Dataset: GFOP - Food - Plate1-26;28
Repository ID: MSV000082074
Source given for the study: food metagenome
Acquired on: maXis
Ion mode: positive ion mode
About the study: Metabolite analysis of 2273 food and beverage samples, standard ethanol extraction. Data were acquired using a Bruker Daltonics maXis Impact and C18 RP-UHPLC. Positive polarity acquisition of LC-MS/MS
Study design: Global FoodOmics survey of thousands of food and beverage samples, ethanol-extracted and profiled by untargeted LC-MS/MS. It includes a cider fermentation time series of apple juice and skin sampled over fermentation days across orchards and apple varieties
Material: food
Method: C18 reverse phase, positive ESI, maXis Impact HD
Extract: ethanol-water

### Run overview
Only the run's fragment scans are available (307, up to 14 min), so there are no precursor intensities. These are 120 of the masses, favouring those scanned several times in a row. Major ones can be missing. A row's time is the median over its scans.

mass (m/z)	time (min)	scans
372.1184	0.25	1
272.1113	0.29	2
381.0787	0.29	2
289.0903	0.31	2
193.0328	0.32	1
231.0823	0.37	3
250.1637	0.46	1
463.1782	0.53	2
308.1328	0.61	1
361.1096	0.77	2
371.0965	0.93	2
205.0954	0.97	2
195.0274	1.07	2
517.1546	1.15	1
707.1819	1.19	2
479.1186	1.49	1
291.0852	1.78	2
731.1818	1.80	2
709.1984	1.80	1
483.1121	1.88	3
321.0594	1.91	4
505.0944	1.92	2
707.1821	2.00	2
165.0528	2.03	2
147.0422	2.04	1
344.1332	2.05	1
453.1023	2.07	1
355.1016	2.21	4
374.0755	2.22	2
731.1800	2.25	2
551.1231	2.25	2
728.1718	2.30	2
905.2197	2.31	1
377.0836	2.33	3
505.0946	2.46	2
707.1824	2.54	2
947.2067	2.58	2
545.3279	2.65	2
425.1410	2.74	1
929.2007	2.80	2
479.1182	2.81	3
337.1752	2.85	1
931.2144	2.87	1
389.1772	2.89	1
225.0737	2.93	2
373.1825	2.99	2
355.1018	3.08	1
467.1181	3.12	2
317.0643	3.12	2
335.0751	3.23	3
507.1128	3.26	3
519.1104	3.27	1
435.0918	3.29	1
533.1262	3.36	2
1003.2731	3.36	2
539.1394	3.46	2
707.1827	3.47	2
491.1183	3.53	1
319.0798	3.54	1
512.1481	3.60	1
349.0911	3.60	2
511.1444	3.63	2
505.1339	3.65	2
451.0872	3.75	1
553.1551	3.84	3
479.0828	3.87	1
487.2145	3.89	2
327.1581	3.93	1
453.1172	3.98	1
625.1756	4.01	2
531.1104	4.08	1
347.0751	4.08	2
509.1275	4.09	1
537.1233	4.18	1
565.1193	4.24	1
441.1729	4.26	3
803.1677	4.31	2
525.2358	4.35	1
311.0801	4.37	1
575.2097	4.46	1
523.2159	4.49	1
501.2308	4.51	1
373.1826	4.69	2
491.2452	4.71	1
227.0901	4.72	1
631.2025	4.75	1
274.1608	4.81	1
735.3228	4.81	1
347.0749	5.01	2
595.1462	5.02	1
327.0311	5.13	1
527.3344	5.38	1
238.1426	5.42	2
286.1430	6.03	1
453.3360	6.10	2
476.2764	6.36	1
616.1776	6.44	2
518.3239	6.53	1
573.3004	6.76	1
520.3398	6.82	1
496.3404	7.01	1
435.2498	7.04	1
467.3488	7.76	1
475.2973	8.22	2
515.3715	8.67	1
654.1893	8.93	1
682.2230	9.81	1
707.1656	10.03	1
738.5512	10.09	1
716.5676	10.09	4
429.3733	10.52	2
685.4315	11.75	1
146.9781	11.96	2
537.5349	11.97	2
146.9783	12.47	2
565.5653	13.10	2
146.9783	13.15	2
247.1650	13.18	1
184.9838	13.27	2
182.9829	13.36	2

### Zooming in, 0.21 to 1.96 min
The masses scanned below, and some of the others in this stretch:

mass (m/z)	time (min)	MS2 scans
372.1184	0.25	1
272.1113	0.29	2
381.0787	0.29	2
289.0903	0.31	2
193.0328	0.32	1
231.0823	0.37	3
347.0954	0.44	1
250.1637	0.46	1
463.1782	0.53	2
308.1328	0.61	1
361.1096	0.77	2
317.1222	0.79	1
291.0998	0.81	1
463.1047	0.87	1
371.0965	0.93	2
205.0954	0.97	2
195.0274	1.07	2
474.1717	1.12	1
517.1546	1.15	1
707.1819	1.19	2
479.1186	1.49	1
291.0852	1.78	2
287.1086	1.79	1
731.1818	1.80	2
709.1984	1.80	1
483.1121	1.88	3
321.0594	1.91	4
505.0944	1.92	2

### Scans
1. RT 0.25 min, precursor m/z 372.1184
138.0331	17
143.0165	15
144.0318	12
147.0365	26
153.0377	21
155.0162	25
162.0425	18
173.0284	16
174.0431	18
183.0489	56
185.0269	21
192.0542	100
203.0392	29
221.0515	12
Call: Mass differences fit C6H12O6 to 192.0542. Formula: undetermined. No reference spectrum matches.

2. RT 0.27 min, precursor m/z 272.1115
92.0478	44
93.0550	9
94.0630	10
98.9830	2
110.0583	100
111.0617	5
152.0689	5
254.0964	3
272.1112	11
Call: C12H18NO6+; most likely C12H17NO6 as [M+H]+. No structure assigned.
Peak assignments:
272.1112 precursor
152.0689 C8H10NO2+ (C4H8O4 lost)
110.0583 C6H8NO+ (C6H10O5 lost)
94.0630 C6H8N+ (C6H10O6 lost)
93.0550 C3H9O3+ (C9H9NO3 lost)
92.0478 C6H6N+ (C6H12O6 lost)

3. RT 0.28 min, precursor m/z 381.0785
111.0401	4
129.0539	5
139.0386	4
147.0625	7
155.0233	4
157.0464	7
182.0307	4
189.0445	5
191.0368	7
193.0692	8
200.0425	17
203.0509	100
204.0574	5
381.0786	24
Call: Ion formula C15H18NaO10+; adduct and structure open. A better scan would help confirm this.
Peak assignments:
381.0786 precursor
193.0692 C7H13O6+ (C8H5NaO4 lost)
147.0625 C6H11O4+
139.0386 C7H7O3+
129.0539 C6H9O3+

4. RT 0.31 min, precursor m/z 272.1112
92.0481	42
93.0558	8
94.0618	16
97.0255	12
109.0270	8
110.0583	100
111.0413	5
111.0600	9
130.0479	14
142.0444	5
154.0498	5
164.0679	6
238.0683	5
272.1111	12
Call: C12H18NO6+; most likely C12H17NO6 as [M+H]+. No structure assigned.
Peak assignments:
272.1111 precursor
238.0683 C11H12NO5+
164.0679 C9H10NO2+ (C3H8O4 lost)
154.0498 C7H8NO3+ (C5H10O3 lost)
130.0479 C5H8NO3+ (C7H10O3 lost)
111.0413 C6H7O2+ (C6H11NO4 lost)
110.0583 C6H8NO+ (C6H10O5 lost)
109.0270 C6H5O2+ (C6H13NO4 lost)
92.0481 C6H6N+ (C6H12O6 lost)

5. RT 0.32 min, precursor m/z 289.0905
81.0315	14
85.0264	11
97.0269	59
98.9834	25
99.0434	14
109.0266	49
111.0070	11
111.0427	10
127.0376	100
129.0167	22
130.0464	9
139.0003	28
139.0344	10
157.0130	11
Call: Ion formula C12H17O8+; adduct and structure open.
Peak assignments:
157.0130 C6H5O5+ (C6H12O3 lost)
129.0167 C5H5O4+ (C7H12O4 lost)
127.0376 C6H7O3+ (C6H10O5 lost)
111.0427 C6H7O2+ (C6H10O6 lost)
111.0070 C5H3O3+ (C7H14O5 lost)
109.0266 C6H5O2+ (C6H12O6 lost)
99.0434 C5H7O2+ (C7H10O6 lost)
97.0269 C5H5O2+ (C7H12O6 lost)
85.0264 C4H5O2+
81.0315 C5H5O+

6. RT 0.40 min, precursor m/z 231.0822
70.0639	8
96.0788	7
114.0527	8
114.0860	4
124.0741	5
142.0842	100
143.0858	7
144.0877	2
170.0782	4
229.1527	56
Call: Best ion formula, uncertain: C8H16NaO6+. Another ion of the same compound would help confirm this.

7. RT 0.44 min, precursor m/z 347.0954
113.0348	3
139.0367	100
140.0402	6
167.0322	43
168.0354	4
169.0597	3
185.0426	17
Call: C14H19O10+; most likely C14H18O10 as [M+H]+. No structure assigned.
Peak assignments:
185.0426 C8H9O5+ (C6H10O5 lost)
167.0322 C8H7O4+ (C6H12O6 lost)
139.0367 C7H7O3+

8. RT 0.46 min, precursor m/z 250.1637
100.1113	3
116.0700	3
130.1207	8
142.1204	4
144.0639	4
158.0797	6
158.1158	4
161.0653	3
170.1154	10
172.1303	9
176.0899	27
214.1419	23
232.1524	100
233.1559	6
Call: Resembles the [M+H]+ spectrum of *NC(C=O)C(O)C(O)C(O)CO with * = one 10:1 alkyl chain (m/z 318.2275); the precursor differs by -C5H8. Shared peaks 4, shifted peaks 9. Ion C11H24NO5+, neutral C11H23NO5. The scaffold is a hypothesis.
Peak assignments:
232.1524 C11H22NO4+ (H2O lost)
214.1419 C11H20NO3+ (2 H2O lost)
176.0899 C7H14NO4+ (C4H10O lost)
172.1303 C9H18NO2+ (C2H6O3 lost)
142.1204 C8H16NO+ (C3H8O4 lost)
130.1207 C7H16NO+ (C4H8O4 lost)
100.1113 C6H14N+ (C5H10O5 lost)

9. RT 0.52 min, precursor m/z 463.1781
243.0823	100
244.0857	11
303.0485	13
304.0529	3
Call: Best ion formula, uncertain: C19H28N4NaO8+. Another ion of the same compound would help confirm this.

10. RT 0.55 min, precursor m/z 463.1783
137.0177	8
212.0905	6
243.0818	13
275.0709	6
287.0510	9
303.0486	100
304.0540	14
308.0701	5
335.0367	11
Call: Best ion formula, uncertain: C19H28N4NaO8+. Another ion of the same compound would help confirm this.
Peak assignments:
212.0905 C10H14NO4+
137.0177 C2H5N2O5+

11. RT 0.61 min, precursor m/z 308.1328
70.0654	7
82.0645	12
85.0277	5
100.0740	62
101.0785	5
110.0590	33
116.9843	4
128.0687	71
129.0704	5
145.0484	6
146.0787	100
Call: Best ion formula, uncertain: C12H22NO8+. A better scan would help confirm this.
Candidates for C12H21NO8 [M+H]+, with the chance of each:
CC(C)CC(NC(=O)C1OC(O)C(O)C(O)C1O)C(=O)O (in silico) 0.10
CC(C)CC(NC(=O)C(O)C(O)C(O)C(O)C=O)C(=O)O (in silico) 0.03
not listed 0.87
Peak assignments:
146.0787 C6H12NO3+ (C6H10O5 lost)
145.0484 C6H9O4+ (C6H13NO4 lost)
128.0687 C6H10NO2+ (C6H12O6 lost)
110.0590 C6H8NO+ (C6H14O7 lost)
100.0740 C5H10NO+
85.0277 C4H5O2+
82.0645 C5H8N+
70.0654 C4H8N+

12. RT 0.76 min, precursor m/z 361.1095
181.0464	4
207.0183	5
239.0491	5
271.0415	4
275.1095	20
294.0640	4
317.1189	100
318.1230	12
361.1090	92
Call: C13H22NaO10+; most likely C13H22O10 as [M+Na]+. No structure assigned.
Peak assignments:
361.1090 precursor
317.1189 C12H22NaO8+ (CO2 lost)
239.0491 C9H12NaO6+ (C4H10O4 lost)
181.0464 C7H10NaO4+ (C6H12O6 lost)

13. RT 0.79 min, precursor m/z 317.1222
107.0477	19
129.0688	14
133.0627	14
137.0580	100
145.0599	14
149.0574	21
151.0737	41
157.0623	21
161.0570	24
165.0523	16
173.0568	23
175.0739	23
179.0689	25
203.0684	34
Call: Ion formula C14H21O8+; adduct and structure open.
Peak assignments:
203.0684 C12H11O3+
179.0689 C10H11O3+ (C4H10O5 lost)
175.0739 C11H11O2+
173.0568 C11H9O2+
165.0523 C9H9O3+ (C5H12O5 lost)
161.0570 C10H9O2+
157.0623 C11H9O+
151.0737 C9H11O2+ (C5H10O6 lost)
149.0574 C9H9O2+ (C5H12O6 lost)
137.0580 C8H9O2+ (C6H12O6 lost)
133.0627 C9H9O+ (C5H12O7 lost)
129.0688 C10H9+
107.0477 C7H7O+

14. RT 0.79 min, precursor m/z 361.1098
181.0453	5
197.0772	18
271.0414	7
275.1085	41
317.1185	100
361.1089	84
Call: C13H22NaO10+; most likely C13H22O10 as [M+Na]+. No structure assigned. A better scan would help confirm this.
Peak assignments:
361.1089 precursor
317.1185 C12H22NaO8+ (CO2 lost)
275.1085 C10H20NaO7+ (C3H2O3 lost)
181.0453 C7H10NaO4+ (C6H12O6 lost)

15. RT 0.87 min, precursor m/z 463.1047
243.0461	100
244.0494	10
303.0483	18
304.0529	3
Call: C16H24NaO14+; most likely C8H12O7 as [2M+Na]+. No structure assigned. Another ion of the same compound would help confirm this.
Peak assignments:
303.0483 C15H11O7+

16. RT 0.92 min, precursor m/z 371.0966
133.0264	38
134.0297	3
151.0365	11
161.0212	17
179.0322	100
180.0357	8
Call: C16H19O10+; most likely C16H18O10 as [M+H]+. No structure assigned.
Peak assignments:
179.0322 C9H7O4+ (C7H12O6 lost)
161.0212 C9H5O3+
151.0365 C8H7O3+
133.0264 C8H5O2+

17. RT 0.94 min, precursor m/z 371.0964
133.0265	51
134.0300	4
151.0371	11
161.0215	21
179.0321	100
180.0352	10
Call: C16H19O10+; most likely C16H18O10 as [M+H]+. No structure assigned.
Peak assignments:
179.0321 C9H7O4+ (C7H12O6 lost)
161.0215 C9H5O3+
151.0371 C8H7O3+
133.0265 C8H5O2+

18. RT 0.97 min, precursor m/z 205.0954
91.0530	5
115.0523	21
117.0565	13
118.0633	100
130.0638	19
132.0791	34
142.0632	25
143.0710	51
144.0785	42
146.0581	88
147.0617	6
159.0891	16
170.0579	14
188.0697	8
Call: Level 2: Tryptophan | C11H12N2O2 | [M+H]+ | NC(Cc1c[nH]c2ccccc12)C(=O)O.
Peak assignments:
188.0697 C11H10NO2+ (NH3 lost)
170.0579 C11H8NO+ (H2O + NH3 lost)
159.0891 C10H11N2+ tryptophan immonium
146.0581 C9H8NO+ (C2H5NO lost)
144.0785 C10H10N+ (CH3NO2 lost)
142.0632 C10H8N+ (CH5NO2 lost)
132.0791 C9H10N+ (C2H3NO2 lost)
130.0638 C9H8N+ indolylmethyl (quinolinium)
118.0633 C8H8N+ (C3H5NO2 lost)
115.0523 C9H7+ (C2H6N2O2 lost)
91.0530 C7H7+ (C4H6N2O2 lost)

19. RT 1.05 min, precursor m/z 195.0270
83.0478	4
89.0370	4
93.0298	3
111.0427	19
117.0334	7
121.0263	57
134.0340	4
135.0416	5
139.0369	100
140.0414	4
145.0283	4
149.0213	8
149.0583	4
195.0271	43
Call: C9H7O5+; most likely C9H6O5 as [M+H]+. No structure assigned.
Candidates for C9H6O5 [M+H]+, with the chance of each:
3,6,7-Trihydroxycoumarin, O=c1oc2cc(O)c(O)cc2cc1O 0.07
3,7,8-trihydroxychromen-2-one, O=c1oc2c(O)c(O)ccc2cc1O 0.05
not listed 0.88
Peak assignments:
195.0271 precursor
149.0213 C8H5O3+ (CH2O2 lost)
139.0369 C7H7O3+ (C2O2 lost)
121.0263 C7H5O2+ (C2H2O3 lost)
117.0334 C8H5O+ (CH2O4 lost)
111.0427 C6H7O2+ (C3O3 lost)
89.0370 C7H5+ (C2H2O5 lost)

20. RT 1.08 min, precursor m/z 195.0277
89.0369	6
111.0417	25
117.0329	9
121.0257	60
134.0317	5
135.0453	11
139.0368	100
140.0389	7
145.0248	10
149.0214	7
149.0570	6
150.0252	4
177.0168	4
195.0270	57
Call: C9H7O5+; most likely C9H6O5 as [M+H]+. No structure assigned.
Candidates for C9H6O5 [M+H]+, with the chance of each:
3,6,7-Trihydroxycoumarin, O=c1oc2cc(O)c(O)cc2cc1O 0.06
3,7,8-trihydroxychromen-2-one, O=c1oc2c(O)c(O)ccc2cc1O 0.05
not listed 0.89
Peak assignments:
195.0270 precursor
177.0168 C9H5O4+ (H2O lost)
149.0214 C8H5O3+ (CH2O2 lost)
139.0368 C7H7O3+ (C2O2 lost)
121.0257 C7H5O2+ (C2H2O3 lost)
117.0329 C8H5O+ (CH2O4 lost)
111.0417 C6H7O2+ (C3O3 lost)
89.0369 C7H5+ (C2H2O5 lost)

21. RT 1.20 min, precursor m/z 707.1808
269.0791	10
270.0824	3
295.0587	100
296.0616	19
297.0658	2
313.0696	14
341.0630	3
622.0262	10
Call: Tentatively O=C(OC1CC(O)(C(=O)O)CC(O)C1O)C1=Cc2cc(O)c(O)cc2C(c2ccc(O)c(O)c2)C1C(=O)OC1CC(O)(C(=O)O)CC(O)C1O or a related isomer (C32H34O18, [M+H]+).
Candidates for C32H34O18 [M+H]+, with the chance of each:
O=C(OC1CC(O)(C(=O)O)CC(O)C1O)C1=Cc2cc(O)c(O)cc2C(c2ccc(O)c(O)c2)C1C(=O)OC1CC(O)(C(=O)O)CC(O)C1O 0.32
O=C(C=Cc1cc(O)c2c(c1)C(c1ccc(O)c(O)c1)C(C(=O)OC1CC(O)(C(=O)O)CC(O)C1O)O2)OC1CC(O)(C(=O)O)CC(O)C1O 0.04
O=C(C=Cc1ccc(O)c2c1C(C(=O)OC1CC(O)(C(=O)O)CC(O)C1O)C(c1ccc(O)c(O)c1)O2)OC1CC(O)(C(=O)O)CC(O)C1O 0.04
O=C(C=Cc1cc(O)c2c(c1)C(C(=O)OC1CC(O)(C(=O)O)CC(O)C1O)C(c1ccc(O)c(O)c1)O2)OC1CC(O)(C(=O)O)CC(O)C1O 0.03
not listed 0.57
Peak assignments:
313.0696 C17H13O6+
295.0587 C17H11O5+
269.0791 C16H13O4+

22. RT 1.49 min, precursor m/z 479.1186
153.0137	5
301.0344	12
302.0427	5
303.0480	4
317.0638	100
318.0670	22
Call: Ion formula C22H23O12+; adduct and structure open.
Peak assignments:
317.0638 C16H13O7+ (C6H10O5 lost)

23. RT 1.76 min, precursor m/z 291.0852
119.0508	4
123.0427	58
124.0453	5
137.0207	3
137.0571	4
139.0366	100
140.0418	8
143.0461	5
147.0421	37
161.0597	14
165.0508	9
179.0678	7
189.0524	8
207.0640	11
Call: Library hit: epicatechin; C15H14O6; [M+H]+; Oc1cc(O)c2c(c1)OC(c1ccc(O)c(O)c1)C(O)C2. Alternative with the same formula: 3`,4,4`,5,7-Pentahydroxyflavan (Oc1cc(O)c2c(c1)OC(c1ccc(O)c(O)c1)CC2O).
Peak assignments:
207.0640 C11H11O4+ (C4H4O2 lost)
189.0524 C11H9O3+ (C4H6O3 lost)
179.0678 C10H11O3+ (C5H4O3 lost)
161.0597 C10H9O2+ (C5H6O4 lost)
147.0421 C9H7O2+ (C6H8O4 lost)
143.0461 C10H7O+ (C5H8O5 lost)
139.0366 C7H7O3+ (C8H8O3 lost)
137.0207 C7H5O3+ (C8H10O3 lost)
123.0427 C7H7O2+ (C8H8O4 lost)

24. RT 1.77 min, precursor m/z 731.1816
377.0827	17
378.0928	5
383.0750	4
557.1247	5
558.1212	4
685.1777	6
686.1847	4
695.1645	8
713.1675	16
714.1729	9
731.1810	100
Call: Ion formula C32H36NaO18+; adduct and structure open.
Peak assignments:
713.1675 C32H34NaO17+ (H2O lost)

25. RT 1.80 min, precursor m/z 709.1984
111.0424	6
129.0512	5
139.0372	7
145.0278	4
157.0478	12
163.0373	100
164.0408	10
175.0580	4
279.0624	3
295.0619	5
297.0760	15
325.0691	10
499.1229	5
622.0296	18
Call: C32H37O18+; most likely C32H36O18 as [M+H]+. No structure assigned.
Peak assignments:
325.0691 C18H13O6+
295.0619 C10H15O10+
163.0373 C9H7O3+
157.0478 C7H9O4+
145.0278 C9H5O2+
139.0372 C7H7O3+
111.0424 C6H7O2+

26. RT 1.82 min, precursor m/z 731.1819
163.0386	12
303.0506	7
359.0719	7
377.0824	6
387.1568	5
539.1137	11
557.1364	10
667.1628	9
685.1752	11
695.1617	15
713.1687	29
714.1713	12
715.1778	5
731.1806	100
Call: Elutes with scan 25, and together they fit one molecule, C32H36O18, as [M+H]+ there and [M+Na]+ here. The ion is then C32H36NaO18+.
Peak assignments:
731.1806 precursor
713.1687 C32H34NaO17+ (H2O lost)
667.1628 C31H32NaO15+ (CH2O2 + H2O lost)
303.0506 C8H15O12+
163.0386 C9H7O3+

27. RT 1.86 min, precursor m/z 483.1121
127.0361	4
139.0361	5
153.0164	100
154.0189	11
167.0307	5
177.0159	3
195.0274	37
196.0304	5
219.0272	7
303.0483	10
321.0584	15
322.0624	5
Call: Tentatively O=C1c2c(O)cc(O)cc2OC(c2cc(O)c(O)c(OC3OC(CO)C(O)C(O)C3O)c2)C1O or a related isomer (C21H22O13, [M+H]+). Class: Flavonoids.
Peak assignments:
321.0584 C15H13O8+ (C6H10O5 lost)
303.0483 C15H11O7+ (C6H12O6 lost)
219.0272 C11H7O5+
195.0274 C9H7O5+
167.0307 C8H7O4+
153.0164 C7H5O4+
139.0361 C7H7O3+

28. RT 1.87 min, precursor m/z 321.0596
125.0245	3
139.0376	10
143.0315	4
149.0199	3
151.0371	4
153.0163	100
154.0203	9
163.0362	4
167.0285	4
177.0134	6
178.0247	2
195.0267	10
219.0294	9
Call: Ion formula C15H13O8+; adduct and structure open.
Peak assignments:
195.0267 C9H7O5+ (C6H6O3 lost)
153.0163 C7H5O4+ (C8H8O4 lost)
139.0376 C7H7O3+ (C8H6O5 lost)

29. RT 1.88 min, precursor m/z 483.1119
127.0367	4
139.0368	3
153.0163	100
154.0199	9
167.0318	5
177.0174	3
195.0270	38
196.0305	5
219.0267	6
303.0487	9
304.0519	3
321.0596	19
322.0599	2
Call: Tentatively O=C1c2c(O)cc(O)cc2OC(c2cc(O)c(O)c(OC3OC(CO)C(O)C(O)C3O)c2)C1O or a related isomer (C21H22O13, [M+H]+).
Peak assignments:
321.0596 C15H13O8+ (C6H10O5 lost)
303.0487 C15H11O7+ (C6H12O6 lost)
219.0267 C11H7O5+
195.0270 C9H7O5+
167.0318 C8H7O4+
153.0163 C7H5O4+

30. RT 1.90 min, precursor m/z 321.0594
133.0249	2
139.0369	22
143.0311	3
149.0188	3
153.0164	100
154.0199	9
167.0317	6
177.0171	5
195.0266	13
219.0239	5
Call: Tentatively Dihydromyricetin, O=C1c2c(O)cc(O)cc2OC(c2cc(O)c(O)c(O)c2)C1O or a related isomer (C15H12O8, [M+H]+).
Peak assignments:
195.0266 C9H7O5+ (C6H6O3 lost)
177.0171 C9H5O4+ (C6H8O4 lost)
167.0317 C8H7O4+ (C7H6O4 lost)
153.0164 C7H5O4+ (C8H8O4 lost)
139.0369 C7H7O3+ (C8H6O5 lost)

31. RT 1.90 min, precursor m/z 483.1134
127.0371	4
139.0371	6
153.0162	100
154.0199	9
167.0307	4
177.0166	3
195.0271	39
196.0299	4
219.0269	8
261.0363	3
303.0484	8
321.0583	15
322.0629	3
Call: Tentatively O=C1c2c(O)cc(O)cc2OC(c2cc(O)c(O)c(OC3OC(CO)C(O)C(O)C3O)c2)C1O or a related isomer (C21H22O13, [M+H]+).
Peak assignments:
321.0583 C15H13O8+ (C6H10O5 lost)
303.0484 C15H11O7+ (C6H12O6 lost)
219.0269 C11H7O5+
195.0271 C9H7O5+
167.0307 C8H7O4+
153.0162 C7H5O4+
139.0371 C7H7O3+
127.0371 C6H7O3+

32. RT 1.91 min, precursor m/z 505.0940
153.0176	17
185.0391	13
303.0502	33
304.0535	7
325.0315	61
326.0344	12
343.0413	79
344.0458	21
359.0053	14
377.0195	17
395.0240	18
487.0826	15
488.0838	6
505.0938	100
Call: Elutes with scan 27, and together they fit one molecule, C21H22O13, as [M+H]+ there and [M+Na]+ here. So this ion is probably C21H22NaO13+.
Peak assignments:
505.0938 precursor
487.0826 C21H20NaO12+ (H2O lost)
395.0240 C16H11O12+ (C5H11NaO lost)
325.0315 C15H10NaO7+ (C6H12O6 lost)
185.0391 C6H10NaO5+
153.0176 C7H5O4+

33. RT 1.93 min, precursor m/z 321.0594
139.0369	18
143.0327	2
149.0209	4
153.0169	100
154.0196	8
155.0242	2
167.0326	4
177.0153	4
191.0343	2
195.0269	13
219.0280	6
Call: Ion formula C15H13O8+; adduct and structure open.
Peak assignments:
219.0280 C11H7O5+ (C4H6O3 lost)
195.0269 C9H7O5+ (C6H6O3 lost)
167.0326 C8H7O4+ (C7H6O4 lost)
153.0169 C7H5O4+ (C8H8O4 lost)
139.0369 C7H7O3+ (C8H6O5 lost)

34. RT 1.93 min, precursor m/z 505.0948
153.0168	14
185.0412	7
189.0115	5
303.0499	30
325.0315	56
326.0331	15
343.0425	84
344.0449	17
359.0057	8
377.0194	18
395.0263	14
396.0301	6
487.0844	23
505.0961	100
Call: Appears at about the same time as scan 27, and the two masses fit one molecule, C21H22O13, as [M+H]+ there and [M+Na]+ here. That would make the ion C21H22NaO13+.
Peak assignments:
505.0961 precursor
487.0844 C21H20NaO12+ (H2O lost)
325.0315 C15H10NaO7+ (C6H12O6 lost)
153.0168 C7H5O4+

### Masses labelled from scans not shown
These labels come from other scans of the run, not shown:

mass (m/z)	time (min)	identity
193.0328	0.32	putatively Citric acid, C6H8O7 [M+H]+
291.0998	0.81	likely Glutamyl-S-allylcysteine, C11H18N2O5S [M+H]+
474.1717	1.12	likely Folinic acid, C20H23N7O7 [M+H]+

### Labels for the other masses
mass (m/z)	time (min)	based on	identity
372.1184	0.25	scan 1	not assigned
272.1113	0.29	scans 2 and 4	probably C12H17NO6 [M+H]+
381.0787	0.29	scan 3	probably C15H18NaO10+
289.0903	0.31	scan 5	C12H17O8+
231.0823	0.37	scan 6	tentatively C8H16NaO6+
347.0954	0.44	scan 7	probably C14H18O10 [M+H]+
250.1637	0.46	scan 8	probably C11H23NO5 [M+H]+
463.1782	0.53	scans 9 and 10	tentatively C19H28N4NaO8+
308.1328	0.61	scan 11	tentatively C12H22NO8+
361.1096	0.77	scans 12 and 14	probably C13H22O10 [M+Na]+
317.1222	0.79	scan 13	C14H21O8+
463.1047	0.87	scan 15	probably C8H12O7 [2M+Na]+
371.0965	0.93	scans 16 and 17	probably C16H18O10 [M+H]+
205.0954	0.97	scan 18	putatively Tryptophan, C11H12N2O2 [M+H]+
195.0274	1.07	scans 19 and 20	probably C9H6O5 [M+H]+
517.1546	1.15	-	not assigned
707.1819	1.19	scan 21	tentatively O=C(OC1CC(O)(C(=O)O)CC(O)C1O)C1=Cc2cc(O)c(O)cc2C(c2ccc(O)c(O)c2)C1C(=O)OC1CC(O)(C(=O)O)CC(O)C1O or an isomer, C32H34O18 [M+H]+
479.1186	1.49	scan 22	C22H23O12+
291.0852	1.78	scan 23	putatively epicatechin or an isomer, C15H14O6 [M+H]+
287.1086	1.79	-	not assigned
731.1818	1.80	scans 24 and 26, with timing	probably [M+Na]+ of the molecule that gives 709.1984 (C32H36O18)
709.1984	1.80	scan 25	probably C32H36O18 [M+H]+
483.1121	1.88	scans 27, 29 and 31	tentatively O=C1c2c(O)cc(O)cc2OC(c2cc(O)c(O)c(OC3OC(CO)C(O)C(O)C3O)c2)C1O or an isomer, C21H22O13 [M+H]+
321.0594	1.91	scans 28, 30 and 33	tentatively Dihydromyricetin or an isomer, C15H12O8 [M+H]+
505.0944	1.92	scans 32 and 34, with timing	probably [M+Na]+ of the molecule that gives 483.1121 (C21H22O13)

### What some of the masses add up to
- At 1.80 min, 2 masses probably come from one molecule, C32H36O18: 709.1984 [M+H]+ and 731.1818 [M+Na]+.
- At 1.88 min, 2 masses probably come from one molecule, tentatively O=C1c2c(O)cc(O)cc2OC(c2cc(O)c(O)c(OC3OC(CO)C(O)C(O)C3O)c2)C1O or an isomer (C21H22O13): 483.1121 [M+H]+ and 505.0944 [M+Na]+.